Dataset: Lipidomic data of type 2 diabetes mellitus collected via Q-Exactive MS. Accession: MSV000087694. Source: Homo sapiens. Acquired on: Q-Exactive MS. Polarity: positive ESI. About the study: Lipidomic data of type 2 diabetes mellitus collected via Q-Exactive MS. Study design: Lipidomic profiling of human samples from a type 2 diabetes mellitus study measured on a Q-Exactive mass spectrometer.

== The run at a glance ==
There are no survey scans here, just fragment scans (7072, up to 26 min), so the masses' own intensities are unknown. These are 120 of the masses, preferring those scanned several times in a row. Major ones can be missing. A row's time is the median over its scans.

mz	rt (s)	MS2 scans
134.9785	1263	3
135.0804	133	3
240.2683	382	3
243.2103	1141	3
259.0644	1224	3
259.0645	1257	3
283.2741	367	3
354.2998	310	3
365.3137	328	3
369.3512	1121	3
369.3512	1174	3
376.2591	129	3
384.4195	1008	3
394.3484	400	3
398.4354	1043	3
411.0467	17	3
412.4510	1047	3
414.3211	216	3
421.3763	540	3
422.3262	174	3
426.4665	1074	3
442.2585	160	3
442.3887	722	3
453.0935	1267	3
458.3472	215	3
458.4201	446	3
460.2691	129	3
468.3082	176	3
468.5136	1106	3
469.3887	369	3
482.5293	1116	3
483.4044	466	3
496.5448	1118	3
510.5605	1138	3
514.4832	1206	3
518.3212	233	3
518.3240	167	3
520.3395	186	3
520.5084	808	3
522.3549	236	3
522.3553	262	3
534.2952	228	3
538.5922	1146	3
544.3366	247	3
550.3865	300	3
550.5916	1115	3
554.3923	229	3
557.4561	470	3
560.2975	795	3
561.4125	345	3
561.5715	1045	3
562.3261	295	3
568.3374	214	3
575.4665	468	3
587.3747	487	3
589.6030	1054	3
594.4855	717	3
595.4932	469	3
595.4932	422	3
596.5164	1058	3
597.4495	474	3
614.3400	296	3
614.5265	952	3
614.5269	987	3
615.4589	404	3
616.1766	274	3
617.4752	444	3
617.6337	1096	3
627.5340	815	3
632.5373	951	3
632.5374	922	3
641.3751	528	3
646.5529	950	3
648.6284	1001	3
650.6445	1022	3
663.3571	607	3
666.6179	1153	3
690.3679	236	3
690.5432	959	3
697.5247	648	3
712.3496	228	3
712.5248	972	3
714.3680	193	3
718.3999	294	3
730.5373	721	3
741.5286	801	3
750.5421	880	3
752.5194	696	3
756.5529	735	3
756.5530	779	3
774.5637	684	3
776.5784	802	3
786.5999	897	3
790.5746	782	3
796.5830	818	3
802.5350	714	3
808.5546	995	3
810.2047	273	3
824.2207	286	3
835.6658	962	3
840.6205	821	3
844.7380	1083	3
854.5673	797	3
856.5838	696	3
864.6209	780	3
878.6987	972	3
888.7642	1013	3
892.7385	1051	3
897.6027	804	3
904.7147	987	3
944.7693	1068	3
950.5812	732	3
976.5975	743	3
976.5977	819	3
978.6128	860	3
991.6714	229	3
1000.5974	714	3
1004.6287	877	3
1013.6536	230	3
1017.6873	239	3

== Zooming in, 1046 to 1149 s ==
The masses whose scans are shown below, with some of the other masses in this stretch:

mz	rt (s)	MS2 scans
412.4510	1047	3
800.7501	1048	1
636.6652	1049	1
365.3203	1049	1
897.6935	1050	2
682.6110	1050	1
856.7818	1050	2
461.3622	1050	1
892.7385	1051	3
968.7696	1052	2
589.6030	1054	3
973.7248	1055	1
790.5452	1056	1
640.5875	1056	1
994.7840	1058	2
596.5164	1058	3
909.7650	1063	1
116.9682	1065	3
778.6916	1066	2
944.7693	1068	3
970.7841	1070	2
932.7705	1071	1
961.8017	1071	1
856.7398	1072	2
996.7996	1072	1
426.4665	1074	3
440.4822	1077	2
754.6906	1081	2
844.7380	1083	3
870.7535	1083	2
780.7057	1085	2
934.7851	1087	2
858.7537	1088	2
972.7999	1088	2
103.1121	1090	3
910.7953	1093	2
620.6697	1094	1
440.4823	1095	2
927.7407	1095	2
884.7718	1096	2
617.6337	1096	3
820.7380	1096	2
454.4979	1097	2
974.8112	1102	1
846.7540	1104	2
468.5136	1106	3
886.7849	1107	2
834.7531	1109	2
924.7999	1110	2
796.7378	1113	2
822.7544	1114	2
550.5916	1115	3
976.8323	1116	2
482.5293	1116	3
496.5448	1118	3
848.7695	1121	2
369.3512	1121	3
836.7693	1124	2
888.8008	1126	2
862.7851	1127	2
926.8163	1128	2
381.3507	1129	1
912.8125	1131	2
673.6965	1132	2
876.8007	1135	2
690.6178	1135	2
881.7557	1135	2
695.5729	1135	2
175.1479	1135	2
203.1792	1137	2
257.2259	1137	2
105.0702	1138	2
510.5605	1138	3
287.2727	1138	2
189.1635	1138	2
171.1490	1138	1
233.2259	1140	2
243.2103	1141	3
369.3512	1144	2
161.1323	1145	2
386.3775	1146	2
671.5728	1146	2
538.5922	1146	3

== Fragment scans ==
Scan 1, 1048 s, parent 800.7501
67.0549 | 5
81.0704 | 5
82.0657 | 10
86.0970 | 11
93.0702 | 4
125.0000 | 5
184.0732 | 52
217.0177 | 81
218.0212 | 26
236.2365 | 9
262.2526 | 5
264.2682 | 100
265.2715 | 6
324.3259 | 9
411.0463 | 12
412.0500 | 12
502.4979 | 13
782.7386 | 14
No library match. Formula: undetermined. Fragments with one fitting formula: 86.0970 C5H12N+, 82.0657 C5H8N+.

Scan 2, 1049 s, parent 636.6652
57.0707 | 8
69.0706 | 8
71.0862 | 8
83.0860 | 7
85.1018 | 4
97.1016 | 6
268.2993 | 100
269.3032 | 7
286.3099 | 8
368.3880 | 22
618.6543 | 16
Composition C42H86NO2+; not identified further.

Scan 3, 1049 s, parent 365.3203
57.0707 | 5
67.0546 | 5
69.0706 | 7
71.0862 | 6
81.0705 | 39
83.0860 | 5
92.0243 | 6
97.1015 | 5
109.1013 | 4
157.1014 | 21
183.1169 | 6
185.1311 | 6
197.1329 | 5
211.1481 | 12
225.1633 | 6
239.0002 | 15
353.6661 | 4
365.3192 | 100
Best ion formula, uncertain: C27H41+. Estimated probability 0.70.
Peak assignments:
57.0707 C4H9+
67.0546 C5H7+
69.0706 C5H9+
71.0862 C5H11+
81.0705 C6H9+
83.0860 C6H11+
97.1015 C7H13+
109.1013 C8H13+
157.1014 C12H13+
183.1169 C14H15+
197.1329 C15H17+
211.1481 C16H19+
365.3192 C27H41+ (precursor)

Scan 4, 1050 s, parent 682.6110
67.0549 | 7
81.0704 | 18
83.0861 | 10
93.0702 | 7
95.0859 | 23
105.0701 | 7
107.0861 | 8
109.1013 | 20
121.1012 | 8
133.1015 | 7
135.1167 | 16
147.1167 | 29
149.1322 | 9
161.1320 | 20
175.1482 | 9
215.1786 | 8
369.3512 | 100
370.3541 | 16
Composition C45H80NO3+; not identified further. Estimated probability 0.95. Class: Steroids and steroid derivatives.
Peak assignments:
67.0549 C5H7+
81.0704 C6H9+
83.0861 C6H11+
93.0702 C7H9+
95.0859 C7H11+
105.0701 C8H9+
107.0861 C8H11+
109.1013 C8H13+
121.1012 C9H13+
133.1015 C10H13+
135.1167 C10H15+
147.1167 C11H15+
149.1322 C11H17+
161.1320 C12H17+
175.1482 C13H19+

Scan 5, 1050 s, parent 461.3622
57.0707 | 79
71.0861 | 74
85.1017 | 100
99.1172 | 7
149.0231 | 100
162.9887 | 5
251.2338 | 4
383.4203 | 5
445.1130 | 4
Tentatively CC(C)CCCCCCCCOC(=O)c1ccccc1C(=O)OCCCCCCCC(C)C or a related isomer (C29H48O4, [M+H]+). Estimated probability 0.51. Class: Benzene and substituted derivatives.
Structure candidates for C29H48O4 [M+H]+, most likely first:
0.16 CC(C)CCCCCCCCOC(=O)c1ccccc1C(=O)OCCCCCCCC(C)C
0.08 1-O-decyl 2-O-undecyl benzene-1,2-dicarboxylate, CCCCCCCCCCCOC(=O)c1ccccc1C(=O)OCCCCCCCCCC
0.05 CC(C)CCCCCCCCCCOC(=O)c1ccccc1C(=O)OCCCCCC(C)C
0.04 1-O-decyl 2-O-(9-methyldecyl) benzene-1,2-dicarboxylate, CCCCCCCCCCOC(=O)c1ccccc1C(=O)OCCCCCCCCC(C)C
0.03 2-O-(8-methylnonyl) 1-O-undecyl benzene-1,2-dicarboxylate, CCCCCCCCCCCOC(=O)c1ccccc1C(=O)OCCCCCCCC(C)C
0.64 none of these
Peak assignments:
57.0707 C4H9+
71.0861 C5H11+
85.1017 C6H13+
99.1172 C7H15+
149.0231 C8H5O3+

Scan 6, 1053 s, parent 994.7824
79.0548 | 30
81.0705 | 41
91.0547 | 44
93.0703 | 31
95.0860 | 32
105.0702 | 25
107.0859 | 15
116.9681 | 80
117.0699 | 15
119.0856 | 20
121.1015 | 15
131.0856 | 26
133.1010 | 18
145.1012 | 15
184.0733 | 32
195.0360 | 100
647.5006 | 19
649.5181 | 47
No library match. Formula: undetermined. Fragments with one fitting formula: 145.1012 C11H13+, 133.1010 C10H13+, 131.0856 C10H11+, 121.1015 C9H13+, 119.0856 C9H11+, 117.0699 C9H9+, 107.0859 C8H11+, 105.0702 C8H9+, 95.0860 C7H11+, 93.0703 C7H9+, 91.0547 C7H7+, 81.0705 C6H9+, 79.0548 C6H7+.

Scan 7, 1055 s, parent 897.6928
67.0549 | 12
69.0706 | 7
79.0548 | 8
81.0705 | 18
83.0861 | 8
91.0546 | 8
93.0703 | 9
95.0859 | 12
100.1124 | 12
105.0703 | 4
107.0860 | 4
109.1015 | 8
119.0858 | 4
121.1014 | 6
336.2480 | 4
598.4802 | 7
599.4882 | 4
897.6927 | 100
C57H94NaO6+; most likely C57H94O6 as [M+Na]+. No structure assigned. Estimated probability 0.91. Class: Glycerolipids.
Peak assignments:
67.0549 C5H7+
69.0706 C5H9+
79.0548 C6H7+
81.0705 C6H9+
83.0861 C6H11+
91.0546 C7H7+
93.0703 C7H9+
95.0859 C7H11+
105.0703 C8H9+
107.0860 C8H11+
109.1015 C8H13+
119.0858 C9H11+
121.1014 C9H13+
897.6927 C57H94NaO6+ (precursor)

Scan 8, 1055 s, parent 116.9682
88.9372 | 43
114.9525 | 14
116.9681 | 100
Reads as inorganic or metal-containing ion. Estimated probability 0.80.

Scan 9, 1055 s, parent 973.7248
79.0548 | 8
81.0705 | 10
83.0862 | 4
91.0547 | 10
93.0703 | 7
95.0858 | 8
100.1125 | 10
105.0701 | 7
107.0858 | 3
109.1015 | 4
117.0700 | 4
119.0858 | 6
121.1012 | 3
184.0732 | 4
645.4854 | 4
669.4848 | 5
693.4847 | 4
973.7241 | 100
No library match. Formula: undetermined. Fragments with one fitting formula: 121.1012 C9H13+, 119.0858 C9H11+, 117.0700 C9H9+, 109.1015 C8H13+, 107.0858 C8H11+, 105.0701 C8H9+, 100.1125 C6H14N+, 95.0858 C7H11+, 93.0703 C7H9+, 91.0547 C7H7+, 83.0862 C6H11+, 81.0705 C6H9+, 79.0548 C6H7+.

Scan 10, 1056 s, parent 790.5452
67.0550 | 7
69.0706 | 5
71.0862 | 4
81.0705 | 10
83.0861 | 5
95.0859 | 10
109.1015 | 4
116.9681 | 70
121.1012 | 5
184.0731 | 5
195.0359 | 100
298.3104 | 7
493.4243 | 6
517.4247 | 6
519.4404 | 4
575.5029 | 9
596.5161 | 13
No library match. Formula: undetermined. Fragments with one fitting formula: 95.0859 C7H11+, 83.0861 C6H11+, 81.0705 C6H9+.

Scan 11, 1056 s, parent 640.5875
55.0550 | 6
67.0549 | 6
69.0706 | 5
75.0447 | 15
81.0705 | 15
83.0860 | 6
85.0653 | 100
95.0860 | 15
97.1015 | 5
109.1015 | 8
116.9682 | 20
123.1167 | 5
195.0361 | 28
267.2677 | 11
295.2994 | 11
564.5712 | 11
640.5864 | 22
Best ion formula, uncertain: C39H78NO5+. Estimated probability 0.59.
Peak assignments:
55.0550 C4H7+
67.0549 C5H7+
69.0706 C5H9+
75.0447 C3H7O2+
81.0705 C6H9+
83.0860 C6H11+
85.0653 C5H9O+
95.0860 C7H11+
97.1015 C7H13+
109.1015 C8H13+
123.1167 C9H15+
295.2994 C20H39O+
564.5712 C37H74NO2+ (C2H4O3 lost)
640.5864 C39H78NO5+ (precursor)

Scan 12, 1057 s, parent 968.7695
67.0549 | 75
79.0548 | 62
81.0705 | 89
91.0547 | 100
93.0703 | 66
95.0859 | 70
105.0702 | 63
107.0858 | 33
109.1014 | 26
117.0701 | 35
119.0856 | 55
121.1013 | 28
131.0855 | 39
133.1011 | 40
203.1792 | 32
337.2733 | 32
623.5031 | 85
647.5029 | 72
Lipid: TG 60:12 (C63H98O6, [M+NH4]+).
Peak assignments:
67.0549 C5H7+
79.0548 C6H7+
81.0705 C6H9+
91.0547 C7H7+
93.0703 C7H9+
95.0859 C7H11+
105.0702 C8H9+
107.0858 C8H11+
109.1014 C8H13+
117.0701 C9H9+
119.0856 C9H11+
121.1013 C9H13+
131.0855 C10H11+
133.1011 C10H13+
203.1792 C15H23+
623.5031 C41H67O4+
647.5029 C43H67O4+

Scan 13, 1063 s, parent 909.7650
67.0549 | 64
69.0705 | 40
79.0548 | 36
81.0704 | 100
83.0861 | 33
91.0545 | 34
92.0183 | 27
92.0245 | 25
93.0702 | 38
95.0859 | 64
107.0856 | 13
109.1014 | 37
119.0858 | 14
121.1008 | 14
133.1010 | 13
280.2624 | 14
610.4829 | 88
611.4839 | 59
Composition C57H101N2O6+; not identified further. This ion alone may not settle the call. Estimated probability 0.97.
Peak assignments:
67.0549 C5H7+
69.0705 C5H9+
79.0548 C6H7+
81.0704 C6H9+
83.0861 C6H11+
91.0545 C7H7+
93.0702 C7H9+
95.0859 C7H11+
107.0856 C8H11+
109.1014 C8H13+
119.0858 C9H11+
121.1008 C9H13+
133.1010 C10H13+
610.4829 C39H64NO4+

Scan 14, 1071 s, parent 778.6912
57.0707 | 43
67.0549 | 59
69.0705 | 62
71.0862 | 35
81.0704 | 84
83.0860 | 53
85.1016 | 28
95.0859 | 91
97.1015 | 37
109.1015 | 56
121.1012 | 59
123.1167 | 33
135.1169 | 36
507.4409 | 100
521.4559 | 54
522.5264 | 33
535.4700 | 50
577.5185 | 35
Composition C48H92NO6+; not identified further. Estimated probability 1.00. Class: Glycerolipids.
Peak assignments:
57.0707 C4H9+
67.0549 C5H7+
69.0705 C5H9+
71.0862 C5H11+
81.0704 C6H9+
83.0860 C6H11+
85.1016 C6H13+
95.0859 C7H11+
97.1015 C7H13+
109.1015 C8H13+
121.1012 C9H13+
123.1167 C9H15+
135.1169 C10H15+
507.4409 C32H59O4+
521.4559 C33H61O4+
522.5264 C34H68NO2+
577.5185 C37H69O4+

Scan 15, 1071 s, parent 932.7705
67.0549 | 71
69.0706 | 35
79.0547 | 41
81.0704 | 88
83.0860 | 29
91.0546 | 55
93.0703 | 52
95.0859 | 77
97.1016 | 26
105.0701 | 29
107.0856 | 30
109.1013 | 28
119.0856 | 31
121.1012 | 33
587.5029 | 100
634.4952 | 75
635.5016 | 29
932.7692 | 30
[M+NH4]+ of TG 57:9, C60H98O6 (rule-based lipid annotation).
Peak assignments:
67.0549 C5H7+
69.0706 C5H9+
79.0547 C6H7+
81.0704 C6H9+
83.0860 C6H11+
91.0546 C7H7+
93.0703 C7H9+
95.0859 C7H11+
97.1016 C7H13+
105.0701 C8H9+
107.0856 C8H11+
109.1013 C8H13+
119.0856 C9H11+
121.1012 C9H13+
587.5029 C38H67O4+
634.4952 C42H66O4+•
932.7692 C60H102NO6+ (precursor)

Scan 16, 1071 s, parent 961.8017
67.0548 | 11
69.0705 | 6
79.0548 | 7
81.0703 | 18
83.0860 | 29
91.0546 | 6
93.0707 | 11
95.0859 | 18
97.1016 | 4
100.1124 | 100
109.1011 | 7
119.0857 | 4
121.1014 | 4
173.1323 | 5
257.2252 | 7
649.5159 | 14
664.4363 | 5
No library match. Formula: undetermined. Fragments with one fitting formula: 173.1323 C13H17+, 109.1011 C8H13+, 100.1124 C6H14N+, 95.0859 C7H11+, 91.0546 C7H7+, 83.0860 C6H11+, 81.0703 C6H9+, 79.0548 C6H7+, 69.0705 C5H9+, 67.0548 C5H7+.

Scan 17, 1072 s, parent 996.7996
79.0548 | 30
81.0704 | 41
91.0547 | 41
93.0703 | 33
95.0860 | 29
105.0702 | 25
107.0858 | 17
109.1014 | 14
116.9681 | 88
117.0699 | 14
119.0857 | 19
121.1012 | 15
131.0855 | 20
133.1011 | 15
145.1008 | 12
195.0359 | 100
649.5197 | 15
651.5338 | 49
Composition C65H106NO6+; not identified further. Estimated probability 0.96. Class: Glycerolipids.
Peak assignments:
79.0548 C6H7+
81.0704 C6H9+
91.0547 C7H7+
93.0703 C7H9+
95.0860 C7H11+
105.0702 C8H9+
107.0858 C8H11+
109.1014 C8H13+
117.0699 C9H9+
119.0857 C9H11+
121.1012 C9H13+
131.0855 C10H11+
133.1011 C10H13+
145.1008 C11H13+
649.5197 C43H69O4+

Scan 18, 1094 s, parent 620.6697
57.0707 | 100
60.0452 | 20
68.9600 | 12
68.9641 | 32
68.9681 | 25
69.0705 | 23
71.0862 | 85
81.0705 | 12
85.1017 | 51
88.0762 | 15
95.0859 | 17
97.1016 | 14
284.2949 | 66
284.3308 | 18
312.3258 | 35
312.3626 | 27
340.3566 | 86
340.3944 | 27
C42H86NO+; most likely C42H85NO as [M+H]+. No structure assigned. Estimated probability 0.82.
Structure candidates for C42H85NO [M+H]+, most likely first:
0.21 N-tetracosyloctadecanamide, CCCCCCCCCCCCCCCCCCCCCCCCNC(=O)CCCCCCCCCCCCCCCCC
0.11 N-icosyldocosanamide, CCCCCCCCCCCCCCCCCCCCCC(=O)NCCCCCCCCCCCCCCCCCCCC
0.08 N-docosylicosanamide, CCCCCCCCCCCCCCCCCCCCCCNC(=O)CCCCCCCCCCCCCCCCCCC
0.60 none of these
Peak assignments:
57.0707 C4H9+
60.0452 C2H6NO+
69.0705 C5H9+
71.0862 C5H11+
81.0705 C6H9+
85.1017 C6H13+
88.0762 C4H10NO+
95.0859 C7H11+
97.1016 C7H13+
284.2949 C18H38NO+
312.3258 C20H42NO+
312.3626 C21H46N+
340.3944 C23H50N+

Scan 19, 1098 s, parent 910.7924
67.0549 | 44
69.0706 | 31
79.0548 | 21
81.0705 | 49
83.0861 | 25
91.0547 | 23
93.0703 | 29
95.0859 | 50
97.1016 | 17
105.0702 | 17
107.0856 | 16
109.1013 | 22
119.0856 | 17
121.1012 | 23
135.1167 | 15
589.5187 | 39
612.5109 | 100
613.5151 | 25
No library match. Formula: undetermined. Fragments with one fitting formula: 135.1167 C10H15+, 121.1012 C9H13+, 119.0856 C9H11+, 109.1013 C8H13+, 107.0856 C8H11+, 105.0702 C8H9+, 97.1016 C7H13+, 95.0859 C7H11+, 93.0703 C7H9+, 91.0547 C7H7+, 83.0861 C6H11+, 81.0705 C6H9+, 79.0548 C6H7+, 69.0706 C5H9+, 67.0549 C5H7+.

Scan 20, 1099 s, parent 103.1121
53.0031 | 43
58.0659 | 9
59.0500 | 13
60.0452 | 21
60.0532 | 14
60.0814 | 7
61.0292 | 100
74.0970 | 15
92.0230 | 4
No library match. Formula: undetermined. Fragments with one fitting formula: 74.0970 C4H12N+, 60.0814 C3H10N+.

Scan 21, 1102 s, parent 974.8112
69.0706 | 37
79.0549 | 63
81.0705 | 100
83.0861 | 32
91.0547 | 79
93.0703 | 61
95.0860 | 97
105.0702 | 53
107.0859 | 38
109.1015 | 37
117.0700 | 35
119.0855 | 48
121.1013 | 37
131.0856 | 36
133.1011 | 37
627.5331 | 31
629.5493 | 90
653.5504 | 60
Best ion formula, uncertain: C63H108NO6+.
Peak assignments:
69.0706 C5H9+
79.0549 C6H7+
81.0705 C6H9+
83.0861 C6H11+
91.0547 C7H7+
93.0703 C7H9+
95.0860 C7H11+
105.0702 C8H9+
107.0859 C8H11+
109.1015 C8H13+
117.0700 C9H9+
119.0855 C9H11+
121.1013 C9H13+
131.0856 C10H11+
133.1011 C10H13+
653.5504 C43H73O4+

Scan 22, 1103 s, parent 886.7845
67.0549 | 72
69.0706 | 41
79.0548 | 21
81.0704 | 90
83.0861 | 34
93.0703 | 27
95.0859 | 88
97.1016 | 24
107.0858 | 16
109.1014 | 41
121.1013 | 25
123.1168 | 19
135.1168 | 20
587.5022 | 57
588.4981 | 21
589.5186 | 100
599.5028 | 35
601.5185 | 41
Composition C56H104NO6+; not identified further. Estimated probability 1.00. Class: Glycerolipids.
Peak assignments:
67.0549 C5H7+
69.0706 C5H9+
79.0548 C6H7+
81.0704 C6H9+
83.0861 C6H11+
93.0703 C7H9+
95.0859 C7H11+
97.1016 C7H13+
107.0858 C8H11+
109.1014 C8H13+
121.1013 C9H13+
123.1168 C9H15+
135.1168 C10H15+
588.4981 C37H66NO4+
589.5186 C38H69O4+
599.5028 C39H67O4+
601.5185 C39H69O4+

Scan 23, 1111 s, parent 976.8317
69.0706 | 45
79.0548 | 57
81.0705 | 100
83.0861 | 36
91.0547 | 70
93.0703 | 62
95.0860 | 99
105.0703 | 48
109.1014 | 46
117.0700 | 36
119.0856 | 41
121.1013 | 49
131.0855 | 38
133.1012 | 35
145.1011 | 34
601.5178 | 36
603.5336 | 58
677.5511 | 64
Composition C63H110NO6+; not identified further. Estimated probability 0.99. Class: Glycerolipids.
Peak assignments:
69.0706 C5H9+
79.0548 C6H7+
81.0705 C6H9+
83.0861 C6H11+
91.0547 C7H7+
93.0703 C7H9+
95.0860 C7H11+
105.0703 C8H9+
109.1014 C8H13+
117.0700 C9H9+
119.0856 C9H11+
121.1013 C9H13+
131.0855 C10H11+
133.1012 C10H13+
145.1011 C11H13+
677.5511 C45H73O4+

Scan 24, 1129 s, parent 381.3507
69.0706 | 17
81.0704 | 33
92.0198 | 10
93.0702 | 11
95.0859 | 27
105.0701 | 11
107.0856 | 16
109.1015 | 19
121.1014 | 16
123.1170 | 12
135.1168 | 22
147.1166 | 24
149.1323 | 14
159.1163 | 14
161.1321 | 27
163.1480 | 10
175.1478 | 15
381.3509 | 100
Composition C28H45+; not identified further. Estimated probability 0.98. Class: Steroids and steroid derivatives.
Peak assignments:
69.0706 C5H9+
81.0704 C6H9+
93.0702 C7H9+
95.0859 C7H11+
105.0701 C8H9+
107.0856 C8H11+
109.1015 C8H13+
121.1014 C9H13+
123.1170 C9H15+
135.1168 C10H15+
147.1166 C11H15+
149.1323 C11H17+
159.1163 C12H15+
161.1321 C12H17+
163.1480 C12H19+
175.1478 C13H19+
381.3509 C28H45+ (precursor)

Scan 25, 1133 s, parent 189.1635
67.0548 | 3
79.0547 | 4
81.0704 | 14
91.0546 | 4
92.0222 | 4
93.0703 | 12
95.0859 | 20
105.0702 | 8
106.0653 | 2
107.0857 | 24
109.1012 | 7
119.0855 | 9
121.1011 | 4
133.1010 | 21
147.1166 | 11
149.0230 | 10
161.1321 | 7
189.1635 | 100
Composition C14H21+; not identified further. Estimated probability 1.00.
Peak assignments:
67.0548 C5H7+
79.0547 C6H7+
81.0704 C6H9+
91.0546 C7H7+ (C7H14 lost)
93.0703 C7H9+ (C7H12 lost)
95.0859 C7H11+ (C7H10 lost)
105.0702 C8H9+ (C6H12 lost)
107.0857 C8H11+ (C6H10 lost)
109.1012 C8H13+ (C6H8 lost)
119.0855 C9H11+ (C5H10 lost)
121.1011 C9H13+ (C5H8 lost)
133.1010 C10H13+ (C4H8 lost)
147.1166 C11H15+ (C3H6 lost)
161.1321 C12H17+ (C2H4 lost)
189.1635 C14H21+ (precursor)

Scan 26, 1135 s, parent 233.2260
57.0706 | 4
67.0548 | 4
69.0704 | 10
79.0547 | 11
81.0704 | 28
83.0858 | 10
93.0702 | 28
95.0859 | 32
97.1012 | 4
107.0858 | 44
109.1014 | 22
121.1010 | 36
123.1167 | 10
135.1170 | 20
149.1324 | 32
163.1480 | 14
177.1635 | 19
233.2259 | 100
Composition C17H29+; not identified further. Estimated probability 1.00.
Peak assignments:
57.0706 C4H9+
67.0548 C5H7+
69.0704 C5H9+
79.0547 C6H7+
81.0704 C6H9+
83.0858 C6H11+
93.0702 C7H9+
95.0859 C7H11+
97.1012 C7H13+
107.0858 C8H11+
109.1014 C8H13+
121.1010 C9H13+
123.1167 C9H15+
135.1170 C10H15+ (C7H14 lost)
149.1324 C11H17+ (C6H12 lost)
163.1480 C12H19+ (C5H10 lost)
177.1635 C13H21+ (C4H8 lost)
233.2259 C17H29+ (precursor)

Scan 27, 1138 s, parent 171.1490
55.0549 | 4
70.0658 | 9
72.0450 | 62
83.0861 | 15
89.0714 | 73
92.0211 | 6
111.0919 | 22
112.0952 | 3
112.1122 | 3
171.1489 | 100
C9H19N2O+; most likely C9H18N2O as [M+H]+. No structure assigned. Estimated probability 0.92.
Structure candidates for C9H18N2O [M+H]+, most likely first:
0.28 3-Cyclohexyl-1,1-dimethylurea, CN(C)C(=O)NC1CCCCC1
0.72 none of these
Peak assignments:
55.0549 C4H7+
70.0658 C4H8N+
72.0450 C3H6NO+ (C6H13N lost)
83.0861 C6H11+ (C3H8N2O lost)
89.0714 C3H9N2O+ (C6H10 lost)
111.0919 C6H11N2+ (C3H8O lost)
112.1122 C7H14N+ (C2H5NO lost)
171.1489 C9H19N2O+ (precursor)

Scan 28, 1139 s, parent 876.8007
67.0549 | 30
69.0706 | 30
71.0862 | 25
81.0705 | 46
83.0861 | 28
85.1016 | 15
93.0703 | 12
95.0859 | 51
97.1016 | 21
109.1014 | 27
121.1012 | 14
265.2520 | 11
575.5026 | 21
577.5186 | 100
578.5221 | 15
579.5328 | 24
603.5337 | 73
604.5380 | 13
triacylglycerol; TG 52:2; C55H102O6; [M+NH4]+.
Peak assignments:
67.0549 C5H7+
69.0706 C5H9+
71.0862 C5H11+
81.0705 C6H9+
83.0861 C6H11+
85.1016 C6H13+
93.0703 C7H9+
95.0859 C7H11+
97.1016 C7H13+
109.1014 C8H13+
121.1012 C9H13+
577.5186 C37H69O4+

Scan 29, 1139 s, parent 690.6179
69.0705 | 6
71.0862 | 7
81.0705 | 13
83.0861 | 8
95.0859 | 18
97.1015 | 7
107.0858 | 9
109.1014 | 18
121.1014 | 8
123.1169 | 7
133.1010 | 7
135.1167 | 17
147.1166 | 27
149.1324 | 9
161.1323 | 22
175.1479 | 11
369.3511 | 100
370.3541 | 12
CE 20:4, C47H76O2, [M+NH4]+; cholesteryl ester by its class-specific fragments. Double-bond position and branching are not determined.
Peak assignments:
69.0705 C5H9+
71.0862 C5H11+
81.0705 C6H9+
83.0861 C6H11+
95.0859 C7H11+
97.1015 C7H13+
107.0858 C8H11+
109.1014 C8H13+
121.1014 C9H13+
123.1169 C9H15+
133.1010 C10H13+
135.1167 C10H15+
147.1166 C11H15+
149.1324 C11H17+
161.1323 C12H17+
175.1479 C13H19+

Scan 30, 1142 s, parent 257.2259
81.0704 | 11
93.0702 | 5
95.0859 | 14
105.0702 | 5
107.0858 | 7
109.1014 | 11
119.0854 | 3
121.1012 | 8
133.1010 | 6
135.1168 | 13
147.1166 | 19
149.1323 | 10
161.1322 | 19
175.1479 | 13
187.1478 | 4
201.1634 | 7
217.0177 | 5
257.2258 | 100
Composition C19H29+; not identified further. Estimated probability 1.00. Class: Steroids and steroid derivatives.
Structure candidates, most likely first:
0.17 Androstane-3,17-diol, CC12CCC3C(CCC4CC(O)CCC43C)C1CCC2O as [M+H-2H2O]+
0.09 CC12CCCC1C1CC=C3CC(O)CCC3(C)C1CC2 as [M+H-H2O]+
0.09 CC12CCCC=C1CCC1C2CCC2(C)C(O)CCC12 as [M+H-H2O]+
0.65 none of these
Peak assignments:
81.0704 C6H9+
93.0702 C7H9+
95.0859 C7H11+
105.0702 C8H9+
107.0858 C8H11+
109.1014 C8H13+
119.0854 C9H11+
121.1012 C9H13+
133.1010 C10H13+
135.1168 C10H15+
147.1166 C11H15+
149.1323 C11H17+
161.1322 C12H17+ (C7H12 lost)
175.1479 C13H19+ (C6H10 lost)
187.1478 C14H19+ (C5H10 lost)
201.1634 C15H21+ (C4H8 lost)
257.2258 C19H29+ (precursor)

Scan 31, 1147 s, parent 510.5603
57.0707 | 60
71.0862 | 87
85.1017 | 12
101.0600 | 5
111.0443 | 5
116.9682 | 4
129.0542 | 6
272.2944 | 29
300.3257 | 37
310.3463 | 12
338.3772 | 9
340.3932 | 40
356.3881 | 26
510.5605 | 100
Composition C34H72NO+; not identified further. Estimated probability 0.97.
Peak assignments:
57.0707 C4H9+
71.0862 C5H11+
85.1017 C6H13+
510.5605 C34H72NO+ (precursor)

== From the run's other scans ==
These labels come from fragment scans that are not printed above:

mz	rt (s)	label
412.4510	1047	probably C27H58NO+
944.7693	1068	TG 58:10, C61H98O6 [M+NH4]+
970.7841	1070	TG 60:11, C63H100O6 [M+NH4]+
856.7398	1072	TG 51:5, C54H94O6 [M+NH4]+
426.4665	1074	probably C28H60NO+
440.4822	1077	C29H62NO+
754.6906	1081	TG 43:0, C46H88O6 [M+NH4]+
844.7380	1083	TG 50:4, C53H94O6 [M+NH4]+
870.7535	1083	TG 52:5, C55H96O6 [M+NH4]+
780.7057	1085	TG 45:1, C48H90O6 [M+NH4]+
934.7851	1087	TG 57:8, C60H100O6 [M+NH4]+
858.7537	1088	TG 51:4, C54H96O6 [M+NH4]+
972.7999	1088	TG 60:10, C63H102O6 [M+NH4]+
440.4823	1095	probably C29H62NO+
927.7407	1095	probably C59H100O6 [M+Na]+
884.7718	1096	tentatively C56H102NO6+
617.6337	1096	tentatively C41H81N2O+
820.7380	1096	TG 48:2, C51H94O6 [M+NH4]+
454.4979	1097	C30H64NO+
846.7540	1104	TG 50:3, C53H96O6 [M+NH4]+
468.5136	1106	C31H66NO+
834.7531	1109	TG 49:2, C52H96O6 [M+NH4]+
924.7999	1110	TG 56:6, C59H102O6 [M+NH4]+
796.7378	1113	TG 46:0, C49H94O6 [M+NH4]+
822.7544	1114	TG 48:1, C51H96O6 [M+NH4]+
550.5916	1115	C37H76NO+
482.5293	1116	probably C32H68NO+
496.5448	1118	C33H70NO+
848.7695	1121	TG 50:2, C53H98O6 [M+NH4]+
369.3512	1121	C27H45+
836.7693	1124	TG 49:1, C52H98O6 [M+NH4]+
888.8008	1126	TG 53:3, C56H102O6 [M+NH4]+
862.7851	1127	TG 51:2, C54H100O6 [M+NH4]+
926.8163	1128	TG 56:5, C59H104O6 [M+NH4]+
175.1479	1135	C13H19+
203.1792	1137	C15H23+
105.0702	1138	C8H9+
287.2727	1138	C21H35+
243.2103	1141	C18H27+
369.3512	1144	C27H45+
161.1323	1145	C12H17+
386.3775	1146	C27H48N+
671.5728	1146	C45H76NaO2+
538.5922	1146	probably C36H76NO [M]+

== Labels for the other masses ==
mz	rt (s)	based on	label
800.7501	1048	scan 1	not assigned
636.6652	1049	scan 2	probably C42H86NO2+
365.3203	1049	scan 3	tentatively C27H41+
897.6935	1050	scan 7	probably C57H94O6 [M+Na]+
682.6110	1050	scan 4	C45H80NO3+
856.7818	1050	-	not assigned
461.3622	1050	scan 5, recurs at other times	tentatively CC(C)CCCCCCCCOC(=O)c1ccccc1C(=O)OCCCCCCCC(C)C or an isomer, C29H48O4 [M+H]+, usually a lab contaminant (perhaps background, or a peak's tail)
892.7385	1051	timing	probably [M+NH4]+ of the molecule that gives 897.6935 (C57H94O6)
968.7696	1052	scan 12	TG 60:12, C63H98O6 [M+NH4]+
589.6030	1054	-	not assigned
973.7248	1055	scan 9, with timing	probably [M+Na]+ of the molecule that gives 968.7696 (TG 60:12)
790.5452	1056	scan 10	not assigned
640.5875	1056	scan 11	tentatively C39H78NO5+
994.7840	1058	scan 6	not assigned
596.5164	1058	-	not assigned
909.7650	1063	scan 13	probably C57H101N2O6+
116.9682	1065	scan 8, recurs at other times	probably an inorganic or metal-containing ion (perhaps background, or a peak's tail)
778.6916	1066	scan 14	C48H92NO6+
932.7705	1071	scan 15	TG 57:9, C60H98O6 [M+NH4]+
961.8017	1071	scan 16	not assigned
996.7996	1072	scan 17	C65H106NO6+
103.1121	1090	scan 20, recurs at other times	not assigned (perhaps background, or a peak's tail)
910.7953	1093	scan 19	not assigned
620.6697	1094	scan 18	probably C42H85NO [M+H]+
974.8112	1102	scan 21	tentatively C63H108NO6+
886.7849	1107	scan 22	C56H104NO6+
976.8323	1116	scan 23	C63H110NO6+
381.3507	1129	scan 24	C28H45+
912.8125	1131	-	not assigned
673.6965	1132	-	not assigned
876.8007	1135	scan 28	TG 52:2, C55H102O6 [M+NH4]+
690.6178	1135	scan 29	CE 20:4, C47H76O2 [M+NH4]+
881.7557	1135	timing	probably [M+Na]+ of the molecule that gives 876.8007 (TG 52:2)
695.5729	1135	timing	probably [M+Na]+ of the molecule that gives 690.6178 (CE 20:4)
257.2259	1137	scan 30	C19H29+
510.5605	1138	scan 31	C34H72NO+
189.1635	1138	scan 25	C14H21+
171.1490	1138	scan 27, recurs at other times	probably C9H18N2O [M+H]+ (perhaps background, or a peak's tail)
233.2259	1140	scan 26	C17H29+

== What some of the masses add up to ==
- At 1050 s, 2 masses probably come from one molecule, C57H94O6: 897.6935 [M+Na]+ and 892.7385 [M+NH4]+.
- At 1052 s, 2 masses probably come from one molecule, TG 60:12 (C63H98O6): 968.7696 [M+NH4]+ and 973.7248 [M+Na]+.
- At 1135 s, 2 masses probably come from one molecule, TG 52:2 (C55H102O6): 876.8007 [M+NH4]+ and 881.7557 [M+Na]+.
- At 1135 s, 2 masses probably come from one molecule, CE 20:4 (C47H76O2): 690.6178 [M+NH4]+ and 695.5729 [M+Na]+.